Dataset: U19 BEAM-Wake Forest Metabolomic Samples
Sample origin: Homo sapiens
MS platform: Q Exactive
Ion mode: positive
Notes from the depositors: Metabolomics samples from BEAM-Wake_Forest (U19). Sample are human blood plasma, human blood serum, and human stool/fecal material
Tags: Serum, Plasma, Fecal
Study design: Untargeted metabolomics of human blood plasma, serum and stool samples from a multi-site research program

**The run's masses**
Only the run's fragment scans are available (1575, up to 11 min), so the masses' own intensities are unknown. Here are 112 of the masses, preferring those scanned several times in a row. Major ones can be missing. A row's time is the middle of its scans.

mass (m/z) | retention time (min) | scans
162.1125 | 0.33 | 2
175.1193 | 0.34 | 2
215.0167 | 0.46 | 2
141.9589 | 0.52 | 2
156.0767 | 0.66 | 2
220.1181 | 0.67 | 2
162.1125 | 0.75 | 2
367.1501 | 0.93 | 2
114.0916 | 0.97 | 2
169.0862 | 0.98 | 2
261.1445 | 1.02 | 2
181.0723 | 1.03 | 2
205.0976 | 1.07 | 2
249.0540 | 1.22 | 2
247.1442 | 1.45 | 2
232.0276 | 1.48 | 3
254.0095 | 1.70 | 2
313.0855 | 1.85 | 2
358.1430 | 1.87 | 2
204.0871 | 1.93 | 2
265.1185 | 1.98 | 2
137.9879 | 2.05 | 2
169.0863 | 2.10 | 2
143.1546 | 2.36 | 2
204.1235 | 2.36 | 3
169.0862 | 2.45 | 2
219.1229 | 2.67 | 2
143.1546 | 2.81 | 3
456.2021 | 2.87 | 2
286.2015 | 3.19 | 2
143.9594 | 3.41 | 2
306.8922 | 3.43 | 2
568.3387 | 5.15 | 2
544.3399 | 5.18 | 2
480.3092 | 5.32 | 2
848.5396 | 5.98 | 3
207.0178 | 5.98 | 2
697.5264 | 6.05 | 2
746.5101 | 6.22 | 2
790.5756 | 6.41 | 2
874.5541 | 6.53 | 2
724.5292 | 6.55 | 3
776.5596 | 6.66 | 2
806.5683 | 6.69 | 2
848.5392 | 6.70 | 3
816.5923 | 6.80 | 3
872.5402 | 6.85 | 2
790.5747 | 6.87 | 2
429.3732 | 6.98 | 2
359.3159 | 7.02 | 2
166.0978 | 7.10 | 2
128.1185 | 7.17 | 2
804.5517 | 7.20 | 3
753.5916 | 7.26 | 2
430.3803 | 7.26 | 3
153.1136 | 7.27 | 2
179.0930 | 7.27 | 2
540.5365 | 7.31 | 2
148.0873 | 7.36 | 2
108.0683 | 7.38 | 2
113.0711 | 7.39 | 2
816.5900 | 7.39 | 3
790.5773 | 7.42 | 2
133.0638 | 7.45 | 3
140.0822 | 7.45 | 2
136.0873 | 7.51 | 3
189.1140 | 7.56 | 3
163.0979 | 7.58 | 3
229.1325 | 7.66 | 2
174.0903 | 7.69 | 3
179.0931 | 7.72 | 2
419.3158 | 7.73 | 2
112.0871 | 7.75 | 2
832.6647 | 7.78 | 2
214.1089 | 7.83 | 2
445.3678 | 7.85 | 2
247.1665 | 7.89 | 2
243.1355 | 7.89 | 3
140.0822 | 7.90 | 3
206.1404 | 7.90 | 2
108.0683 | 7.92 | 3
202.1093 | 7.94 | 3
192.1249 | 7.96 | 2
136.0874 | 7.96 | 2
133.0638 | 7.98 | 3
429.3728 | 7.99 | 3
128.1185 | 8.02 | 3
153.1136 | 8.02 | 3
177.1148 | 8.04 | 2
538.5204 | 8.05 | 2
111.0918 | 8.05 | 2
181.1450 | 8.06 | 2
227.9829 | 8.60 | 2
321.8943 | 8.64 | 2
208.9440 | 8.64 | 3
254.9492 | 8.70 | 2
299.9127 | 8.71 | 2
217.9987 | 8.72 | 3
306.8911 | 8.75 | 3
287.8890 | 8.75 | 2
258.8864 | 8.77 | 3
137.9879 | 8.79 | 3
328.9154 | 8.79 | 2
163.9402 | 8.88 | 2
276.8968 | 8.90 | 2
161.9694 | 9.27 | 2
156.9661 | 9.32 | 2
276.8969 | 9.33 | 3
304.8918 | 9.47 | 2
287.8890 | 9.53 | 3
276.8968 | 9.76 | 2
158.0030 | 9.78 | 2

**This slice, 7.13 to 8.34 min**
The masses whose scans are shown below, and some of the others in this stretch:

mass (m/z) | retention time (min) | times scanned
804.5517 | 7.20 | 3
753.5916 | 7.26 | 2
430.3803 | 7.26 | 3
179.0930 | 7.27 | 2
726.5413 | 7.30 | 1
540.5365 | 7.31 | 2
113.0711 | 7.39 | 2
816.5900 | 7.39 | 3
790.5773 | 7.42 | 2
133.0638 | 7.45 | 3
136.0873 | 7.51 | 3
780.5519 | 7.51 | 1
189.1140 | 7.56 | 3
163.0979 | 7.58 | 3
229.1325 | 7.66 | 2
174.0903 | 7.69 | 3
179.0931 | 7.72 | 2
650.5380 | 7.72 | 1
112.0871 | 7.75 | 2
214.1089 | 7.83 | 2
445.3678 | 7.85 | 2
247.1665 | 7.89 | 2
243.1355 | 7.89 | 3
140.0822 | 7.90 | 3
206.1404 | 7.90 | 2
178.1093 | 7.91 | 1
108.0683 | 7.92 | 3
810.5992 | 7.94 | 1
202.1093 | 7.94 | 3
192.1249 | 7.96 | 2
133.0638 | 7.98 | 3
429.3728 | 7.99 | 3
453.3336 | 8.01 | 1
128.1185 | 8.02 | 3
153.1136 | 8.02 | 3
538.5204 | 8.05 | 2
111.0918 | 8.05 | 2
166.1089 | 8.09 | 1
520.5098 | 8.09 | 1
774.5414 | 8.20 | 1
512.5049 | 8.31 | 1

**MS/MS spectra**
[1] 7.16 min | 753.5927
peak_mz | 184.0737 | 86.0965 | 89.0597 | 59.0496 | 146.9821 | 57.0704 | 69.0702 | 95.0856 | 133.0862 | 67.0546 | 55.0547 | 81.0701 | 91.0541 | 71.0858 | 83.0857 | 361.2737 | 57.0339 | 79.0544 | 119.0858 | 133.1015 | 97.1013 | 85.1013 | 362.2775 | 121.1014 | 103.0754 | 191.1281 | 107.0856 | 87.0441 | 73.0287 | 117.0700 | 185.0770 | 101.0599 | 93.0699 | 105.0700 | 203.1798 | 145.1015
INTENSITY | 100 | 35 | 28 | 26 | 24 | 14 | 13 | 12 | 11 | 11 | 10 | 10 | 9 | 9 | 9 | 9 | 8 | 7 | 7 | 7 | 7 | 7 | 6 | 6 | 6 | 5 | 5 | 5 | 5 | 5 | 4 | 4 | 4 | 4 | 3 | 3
By mass alone: 133.1015 C10H13+, 133.0862 C6H13O3+, 121.1014 C9H13+, 119.0858 C9H11+, 103.0754 C5H11O2+, 97.1013 C7H13+, 95.0856 C7H11+, 91.0541 C7H7+, 89.0597 C4H9O2+, 86.0965 C5H12N+, 85.1013 C6H13+, 83.0857 C6H11+, 81.0701 C6H9+, 79.0544 C6H7+, 71.0858 C5H11+, 69.0702 C5H9+, 67.0546 C5H7+, 59.0496 C3H7O+, 57.0704 C4H9+, 57.0339 C3H5O+, 55.0547 C4H7+. Possible markers: 89.0597 (polyethylene glycol unit).

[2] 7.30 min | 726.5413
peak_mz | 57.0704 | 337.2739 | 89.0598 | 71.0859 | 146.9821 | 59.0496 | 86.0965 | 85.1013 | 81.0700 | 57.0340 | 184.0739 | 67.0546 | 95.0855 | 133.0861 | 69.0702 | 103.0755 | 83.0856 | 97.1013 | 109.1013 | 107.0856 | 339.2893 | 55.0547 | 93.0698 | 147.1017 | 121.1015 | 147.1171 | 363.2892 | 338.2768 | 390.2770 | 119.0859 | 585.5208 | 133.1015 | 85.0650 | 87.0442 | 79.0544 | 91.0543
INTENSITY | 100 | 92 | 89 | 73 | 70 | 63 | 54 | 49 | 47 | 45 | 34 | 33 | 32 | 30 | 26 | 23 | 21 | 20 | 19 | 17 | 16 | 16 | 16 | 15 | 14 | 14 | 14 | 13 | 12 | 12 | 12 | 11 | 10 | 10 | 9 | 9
By mass alone: 147.1171 C11H15+, 147.1017 C7H15O3+, 133.1015 C10H13+, 133.0861 C6H13O3+, 121.1015 C9H13+, 119.0859 C9H11+, 109.1013 C8H13+, 107.0856 C8H11+, 103.0755 C5H11O2+, 97.1013 C7H13+, 95.0855 C7H11+, 93.0698 C7H9+, 91.0543 C7H7+, 89.0598 C4H9O2+, 87.0442 C4H7O2+, 86.0965 C5H12N+, 85.1013 C6H13+, 85.0650 C5H9O+, 83.0856 C6H11+, 81.0700 C6H9+, 79.0544 C6H7+, 71.0859 C5H11+, 69.0702 C5H9+, 67.0546 C5H7+, 59.0496 C3H7O+, 57.0704 C4H9+, 57.0340 C3H5O+, 55.0547 C4H7+. Possible markers: 133.0861 (polyethylene glycol unit), 89.0598 (polyethylene glycol unit).

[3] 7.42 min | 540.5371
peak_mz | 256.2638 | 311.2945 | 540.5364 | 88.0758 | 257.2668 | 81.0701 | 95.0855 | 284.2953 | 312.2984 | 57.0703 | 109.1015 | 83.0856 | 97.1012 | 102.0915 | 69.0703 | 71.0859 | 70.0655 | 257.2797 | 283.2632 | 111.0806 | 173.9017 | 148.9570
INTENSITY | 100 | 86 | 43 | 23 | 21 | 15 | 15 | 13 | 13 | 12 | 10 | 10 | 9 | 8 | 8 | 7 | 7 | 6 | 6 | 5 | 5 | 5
Ion formula C34H70NO3+; adduct and structure open. Confidence 0.98.
Assigned peaks: m/z 57.0703 C4H9+; m/z 69.0703 C5H9+; m/z 70.0655 C4H8N+; m/z 71.0859 C5H11+; m/z 81.0701 C6H9+; m/z 83.0856 C6H11+; m/z 88.0758 C4H10NO+; m/z 95.0855 C7H11+; m/z 97.1012 C7H13+; m/z 102.0915 C5H12NO+; m/z 109.1015 C8H13+; m/z 111.0806 C7H11O+; m/z 256.2638 C16H34NO+; m/z 283.2632 C18H35O2+; m/z 284.2953 C18H38NO+; m/z 311.2945 C20H39O2+; m/z 540.5364 C34H70NO3+ (precursor)
Chance of each structure for C34H69NO3 [M+H]+: 2-[dodecyl(2-hydroxyethyl)amino]ethyl octadecanoate, CCCCCCCCCCCCCCCCCC(=O)OCCN(CCO)CCCCCCCCCCCC 0.14; not listed 0.86

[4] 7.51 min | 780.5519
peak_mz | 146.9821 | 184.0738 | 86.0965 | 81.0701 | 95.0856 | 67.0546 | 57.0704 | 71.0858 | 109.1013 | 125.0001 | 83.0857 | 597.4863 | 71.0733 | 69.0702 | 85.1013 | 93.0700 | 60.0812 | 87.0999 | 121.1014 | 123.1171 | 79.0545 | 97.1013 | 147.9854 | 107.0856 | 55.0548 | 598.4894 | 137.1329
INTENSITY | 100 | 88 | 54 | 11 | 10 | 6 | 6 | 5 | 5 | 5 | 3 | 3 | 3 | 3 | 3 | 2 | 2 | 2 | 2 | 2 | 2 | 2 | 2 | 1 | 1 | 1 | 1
Ion formula probably C44H79NO8P+. Confidence 0.69. Likely class: Glycerophospholipids.
Assigned peaks: m/z 57.0704 C4H9+; m/z 67.0546 C5H7+; m/z 71.0858 C5H11+; m/z 81.0701 C6H9+; m/z 86.0965 C5H12N+; m/z 95.0856 C7H11+; m/z 109.1013 C8H13+; m/z 125.0001 C2H6O4P+; m/z 184.0738 C5H15NO4P+

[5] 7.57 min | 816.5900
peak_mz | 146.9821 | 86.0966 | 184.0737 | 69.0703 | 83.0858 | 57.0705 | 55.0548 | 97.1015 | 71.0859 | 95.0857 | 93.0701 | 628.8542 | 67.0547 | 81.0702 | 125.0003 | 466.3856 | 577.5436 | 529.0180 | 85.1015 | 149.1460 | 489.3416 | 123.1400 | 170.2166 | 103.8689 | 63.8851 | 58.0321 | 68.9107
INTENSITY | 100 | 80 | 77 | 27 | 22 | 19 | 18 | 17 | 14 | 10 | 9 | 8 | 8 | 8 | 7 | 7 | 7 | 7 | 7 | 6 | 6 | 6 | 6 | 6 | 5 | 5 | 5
Ion formula probably C46H84NNaO7P+. Confidence 0.57. Likely class: Glycerophospholipids.
Assigned peaks: m/z 55.0548 C4H7+; m/z 57.0705 C4H9+; m/z 67.0547 C5H7+; m/z 69.0703 C5H9+; m/z 71.0859 C5H11+; m/z 81.0702 C6H9+; m/z 83.0858 C6H11+; m/z 85.1015 C6H13+; m/z 86.0966 C5H12N+; m/z 93.0701 C7H9+; m/z 95.0857 C7H11+; m/z 97.1015 C7H13+; m/z 146.9821 C2H5NaO4P+

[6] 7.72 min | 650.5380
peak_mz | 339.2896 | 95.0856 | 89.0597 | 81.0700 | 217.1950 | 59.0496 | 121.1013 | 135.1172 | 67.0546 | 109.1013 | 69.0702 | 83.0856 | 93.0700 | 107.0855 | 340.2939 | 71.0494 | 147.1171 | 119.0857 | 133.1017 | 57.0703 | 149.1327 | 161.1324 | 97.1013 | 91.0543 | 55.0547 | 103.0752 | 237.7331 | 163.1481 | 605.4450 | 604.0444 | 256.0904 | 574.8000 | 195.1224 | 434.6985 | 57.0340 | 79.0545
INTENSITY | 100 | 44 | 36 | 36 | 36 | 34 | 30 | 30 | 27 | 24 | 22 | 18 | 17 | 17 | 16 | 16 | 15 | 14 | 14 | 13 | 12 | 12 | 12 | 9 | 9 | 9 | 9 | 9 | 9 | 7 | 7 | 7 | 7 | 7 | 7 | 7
Ion C39H72NO6+, likely [M+NH4]+ of C39H68O6; structure open. Confidence 0.90. Likely class: Glycerolipids.
Assigned peaks: m/z 55.0547 C4H7+; m/z 57.0340 C3H5O+; m/z 57.0703 C4H9+; m/z 59.0496 C3H7O+; m/z 67.0546 C5H7+; m/z 69.0702 C5H9+; m/z 71.0494 C4H7O+; m/z 79.0545 C6H7+; m/z 81.0700 C6H9+; m/z 83.0856 C6H11+; m/z 91.0543 C7H7+; m/z 93.0700 C7H9+; m/z 95.0856 C7H11+; m/z 97.1013 C7H13+; m/z 103.0752 C5H11O2+; m/z 107.0855 C8H11+; m/z 109.1013 C8H13+; m/z 119.0857 C9H11+; m/z 121.1013 C9H13+; m/z 133.1017 C10H13+; m/z 135.1172 C10H15+; m/z 147.1171 C11H15+; m/z 149.1327 C11H17+; m/z 161.1324 C12H17+; m/z 163.1481 C12H19+; m/z 195.1224 C8H19O5+; m/z 217.1950 C16H25+; m/z 339.2896 C21H39O3+

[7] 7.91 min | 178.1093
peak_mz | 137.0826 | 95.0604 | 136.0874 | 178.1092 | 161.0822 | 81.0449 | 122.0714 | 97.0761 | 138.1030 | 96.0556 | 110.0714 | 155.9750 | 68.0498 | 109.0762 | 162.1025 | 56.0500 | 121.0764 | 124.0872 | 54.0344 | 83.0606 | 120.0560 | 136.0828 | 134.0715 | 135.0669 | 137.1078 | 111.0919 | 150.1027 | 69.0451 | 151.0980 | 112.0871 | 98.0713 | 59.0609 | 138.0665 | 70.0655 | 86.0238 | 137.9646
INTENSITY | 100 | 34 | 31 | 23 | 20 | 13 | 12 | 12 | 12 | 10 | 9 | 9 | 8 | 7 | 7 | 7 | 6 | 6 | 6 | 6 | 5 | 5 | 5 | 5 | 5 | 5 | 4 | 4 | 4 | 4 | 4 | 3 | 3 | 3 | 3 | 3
Ion formula C8H12N5+; adduct and structure open. Confidence 1.00.
Assigned peaks: m/z 54.0344 C3H4N+ (C5H8N4 lost); m/z 56.0500 C3H6N+ (C5H6N4 lost); m/z 68.0498 C4H6N+ (C4H6N4 lost); m/z 69.0451 C3H5N2+ (C5H7N3 lost); m/z 81.0449 C4H5N2+ (C4H7N3 lost); m/z 83.0606 C4H7N2+ (C4H5N3 lost); m/z 95.0604 C5H7N2+ (C3H5N3 lost); m/z 96.0556 C4H6N3+ (C4H6N2 lost); m/z 97.0761 C5H9N2+ (C3H3N3 lost); m/z 109.0762 C6H9N2+ (C2H3N3 lost); m/z 110.0714 C5H8N3+ (C3H4N2 lost); m/z 111.0919 C6H11N2+ (C2HN3 lost); m/z 112.0871 C5H10N3+ (C3H2N2 lost); m/z 120.0560 C6H6N3+ (C2H6N2 lost); m/z 121.0764 C7H9N2+ (CH3N3 lost); m/z 122.0714 C6H8N3+ (C2H4N2 lost); m/z 124.0872 C6H10N3+ (C2H2N2 lost); m/z 134.0715 C7H8N3+ (CH4N2 lost); m/z 135.0669 C6H7N4+ (C2H5N lost); m/z 136.0874 C7H10N3+ (CH2N2 lost); m/z 137.0826 C6H9N4+ (C2H3N lost); m/z 138.1030 C7H12N3+ (CN2 lost); m/z 151.0980 C7H11N4+ (HCN lost); m/z 161.0822 C8H9N4+ (NH3 lost); m/z 178.1092 C8H12N5+ (precursor)

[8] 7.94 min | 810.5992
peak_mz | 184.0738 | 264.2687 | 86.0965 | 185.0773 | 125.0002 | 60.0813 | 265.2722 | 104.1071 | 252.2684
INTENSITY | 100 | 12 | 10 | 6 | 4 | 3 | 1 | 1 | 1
Lipid: PC 38:4 (C46H84NO8P, [M+H]+). Only the total of carbons and double bonds is known.
Assigned peaks: m/z 86.0965 C5H12N+; m/z 125.0002 C2H6O4P+; m/z 184.0738 C5H15NO4P+; m/z 264.2687 C18H34N+

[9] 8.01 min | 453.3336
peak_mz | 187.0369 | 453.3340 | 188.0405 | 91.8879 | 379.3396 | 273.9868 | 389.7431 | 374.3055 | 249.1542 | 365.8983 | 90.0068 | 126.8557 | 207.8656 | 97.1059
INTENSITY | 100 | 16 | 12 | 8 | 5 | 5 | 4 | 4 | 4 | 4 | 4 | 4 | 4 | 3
Ion formula C28H46NaO3+; adduct and structure open. Another ion of the same compound would help confirm this. Confidence 0.95.
Assigned peaks: m/z 187.0369 C9H8NaO3+; m/z 453.3340 C28H46NaO3+ (precursor)

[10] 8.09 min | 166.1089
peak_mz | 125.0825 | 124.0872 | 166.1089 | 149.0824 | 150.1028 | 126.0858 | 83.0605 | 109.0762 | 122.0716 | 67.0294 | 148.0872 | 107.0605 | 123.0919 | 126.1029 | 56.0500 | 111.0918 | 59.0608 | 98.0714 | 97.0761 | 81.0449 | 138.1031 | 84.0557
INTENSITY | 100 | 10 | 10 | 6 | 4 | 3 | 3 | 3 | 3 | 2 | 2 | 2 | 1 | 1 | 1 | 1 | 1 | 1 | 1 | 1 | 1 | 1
Ion formula C7H12N5+; adduct and structure open. Confidence 1.00.
Assigned peaks: m/z 124.0872 C6H10N3+ (CH2N2 lost); m/z 125.0825 C5H9N4+ (C2H3N lost); m/z 149.0824 C7H9N4+ (NH3 lost); m/z 166.1089 C7H12N5+ (precursor)

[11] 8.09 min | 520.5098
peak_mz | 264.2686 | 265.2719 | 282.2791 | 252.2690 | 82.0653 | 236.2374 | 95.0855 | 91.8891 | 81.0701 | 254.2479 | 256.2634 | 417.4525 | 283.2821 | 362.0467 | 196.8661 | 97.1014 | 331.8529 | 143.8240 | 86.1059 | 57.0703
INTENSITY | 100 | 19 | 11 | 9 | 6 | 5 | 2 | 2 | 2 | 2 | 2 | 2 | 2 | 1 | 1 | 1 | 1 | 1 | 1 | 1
Level 3: Cer 18:1;O2/16:0 | C34H67NO3 | [M+H-H2O]+. Double-bond positions are not determined.
Assigned peaks: m/z 82.0653 C5H8N+; m/z 236.2374 C16H30N+; m/z 252.2690 C17H34N+; m/z 264.2686 C18H34N+; m/z 282.2791 C18H36NO+

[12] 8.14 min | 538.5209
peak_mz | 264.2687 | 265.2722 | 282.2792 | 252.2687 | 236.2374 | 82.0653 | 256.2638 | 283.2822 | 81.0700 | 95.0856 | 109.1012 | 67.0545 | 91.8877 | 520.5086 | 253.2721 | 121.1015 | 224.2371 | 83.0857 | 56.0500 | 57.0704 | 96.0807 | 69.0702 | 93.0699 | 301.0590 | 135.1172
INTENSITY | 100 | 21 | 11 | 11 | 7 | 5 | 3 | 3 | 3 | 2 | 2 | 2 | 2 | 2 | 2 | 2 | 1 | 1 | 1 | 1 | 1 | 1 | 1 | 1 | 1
The fragments point to ceramide: Cer 18:1;O2/16:0, C34H67NO3, [M+H]+.
Assigned peaks: m/z 82.0653 C5H8N+; m/z 236.2374 C16H30N+; m/z 252.2687 C17H34N+; m/z 264.2687 C18H34N+; m/z 282.2792 C18H36NO+

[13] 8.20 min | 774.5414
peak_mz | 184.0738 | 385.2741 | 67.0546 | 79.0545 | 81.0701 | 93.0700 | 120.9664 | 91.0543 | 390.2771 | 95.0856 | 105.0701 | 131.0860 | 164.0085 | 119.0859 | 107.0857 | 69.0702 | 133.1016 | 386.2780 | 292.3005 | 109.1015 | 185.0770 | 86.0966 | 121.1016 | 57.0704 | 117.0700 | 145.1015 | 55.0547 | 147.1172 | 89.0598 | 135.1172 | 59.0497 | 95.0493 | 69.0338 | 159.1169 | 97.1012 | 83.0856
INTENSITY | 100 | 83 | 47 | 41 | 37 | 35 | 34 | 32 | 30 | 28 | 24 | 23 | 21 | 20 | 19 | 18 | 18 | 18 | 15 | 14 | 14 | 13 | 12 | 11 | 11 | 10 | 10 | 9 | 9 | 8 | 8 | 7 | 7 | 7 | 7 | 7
Ion formula C45H77NO7P+; adduct and structure open. Confidence 0.94. Likely class: Glycerophospholipids.
Assigned peaks: m/z 55.0547 C4H7+; m/z 57.0704 C4H9+; m/z 59.0497 C3H7O+; m/z 67.0546 C5H7+; m/z 69.0338 C4H5O+; m/z 69.0702 C5H9+; m/z 79.0545 C6H7+; m/z 81.0701 C6H9+; m/z 83.0856 C6H11+; m/z 86.0966 C5H12N+; m/z 91.0543 C7H7+; m/z 93.0700 C7H9+; m/z 95.0493 C6H7O+; m/z 95.0856 C7H11+; m/z 97.1012 C7H13+; m/z 105.0701 C8H9+; m/z 107.0857 C8H11+; m/z 109.1015 C8H13+; m/z 117.0700 C9H9+; m/z 119.0859 C9H11+; m/z 121.1016 C9H13+; m/z 131.0860 C10H11+; m/z 133.1016 C10H13+; m/z 135.1172 C10H15+; m/z 145.1015 C11H13+; m/z 147.1172 C11H15+; m/z 159.1169 C12H15+; m/z 184.0738 C5H15NO4P+; m/z 292.3005 C20H38N+; m/z 385.2741 C25H37O3+; m/z 390.2771 C20H41NO4P+

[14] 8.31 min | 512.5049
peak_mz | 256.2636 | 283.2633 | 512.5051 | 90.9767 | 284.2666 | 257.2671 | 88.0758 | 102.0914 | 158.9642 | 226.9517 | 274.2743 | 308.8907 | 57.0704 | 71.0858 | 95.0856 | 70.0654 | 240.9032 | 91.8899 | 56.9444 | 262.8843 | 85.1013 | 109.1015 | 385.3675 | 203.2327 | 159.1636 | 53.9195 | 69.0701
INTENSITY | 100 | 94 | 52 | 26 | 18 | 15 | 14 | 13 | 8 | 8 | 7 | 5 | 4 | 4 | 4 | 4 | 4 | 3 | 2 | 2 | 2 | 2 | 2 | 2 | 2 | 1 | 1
Ion formula C32H66NO3+; adduct and structure open. Confidence 0.99.
Assigned peaks: m/z 57.0704 C4H9+; m/z 88.0758 C4H10NO+; m/z 102.0914 C5H12NO+; m/z 256.2636 C16H34NO+; m/z 274.2743 C16H36NO2+; m/z 283.2633 C18H35O2+; m/z 512.5051 C32H66NO3+ (precursor)

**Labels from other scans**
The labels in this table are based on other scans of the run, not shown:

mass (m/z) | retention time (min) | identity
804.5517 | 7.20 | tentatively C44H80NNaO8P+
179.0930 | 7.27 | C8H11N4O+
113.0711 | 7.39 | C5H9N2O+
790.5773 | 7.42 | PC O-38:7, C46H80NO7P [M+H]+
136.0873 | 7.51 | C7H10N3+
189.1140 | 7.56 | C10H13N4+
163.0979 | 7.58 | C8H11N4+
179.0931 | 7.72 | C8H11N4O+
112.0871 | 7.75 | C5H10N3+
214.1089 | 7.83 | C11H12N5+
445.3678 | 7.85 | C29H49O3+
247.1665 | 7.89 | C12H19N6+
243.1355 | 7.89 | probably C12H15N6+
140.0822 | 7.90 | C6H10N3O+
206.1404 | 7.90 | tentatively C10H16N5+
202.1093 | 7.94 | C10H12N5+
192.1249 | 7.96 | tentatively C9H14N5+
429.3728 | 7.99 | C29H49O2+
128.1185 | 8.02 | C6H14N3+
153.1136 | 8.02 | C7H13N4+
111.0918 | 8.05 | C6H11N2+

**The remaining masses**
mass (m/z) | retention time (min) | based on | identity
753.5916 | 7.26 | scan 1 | not assigned
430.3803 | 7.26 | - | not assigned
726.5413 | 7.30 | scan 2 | not assigned
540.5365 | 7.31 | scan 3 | C34H70NO3+
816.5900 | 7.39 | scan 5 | tentatively C46H84NNaO7P+
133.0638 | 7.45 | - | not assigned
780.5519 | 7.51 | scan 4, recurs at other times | tentatively C44H79NO8P+ (perhaps background, or a peak's tail)
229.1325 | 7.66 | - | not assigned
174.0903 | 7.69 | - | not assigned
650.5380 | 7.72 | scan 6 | probably C39H68O6 [M+NH4]+
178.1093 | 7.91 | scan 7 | C8H12N5+
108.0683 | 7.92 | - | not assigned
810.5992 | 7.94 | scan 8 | PC 38:4, C46H84NO8P [M+H]+
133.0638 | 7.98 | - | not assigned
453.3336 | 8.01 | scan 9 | probably C28H46NaO3+
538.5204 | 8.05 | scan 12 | Cer 18:1;O2/16:0, C34H67NO3 [M+H]+
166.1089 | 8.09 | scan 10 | C7H12N5+
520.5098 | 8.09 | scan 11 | Cer 18:1;O2/16:0, C34H67NO3 [M+H-H2O]+
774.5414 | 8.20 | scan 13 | C45H77NO7P+
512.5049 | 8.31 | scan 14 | C32H66NO3+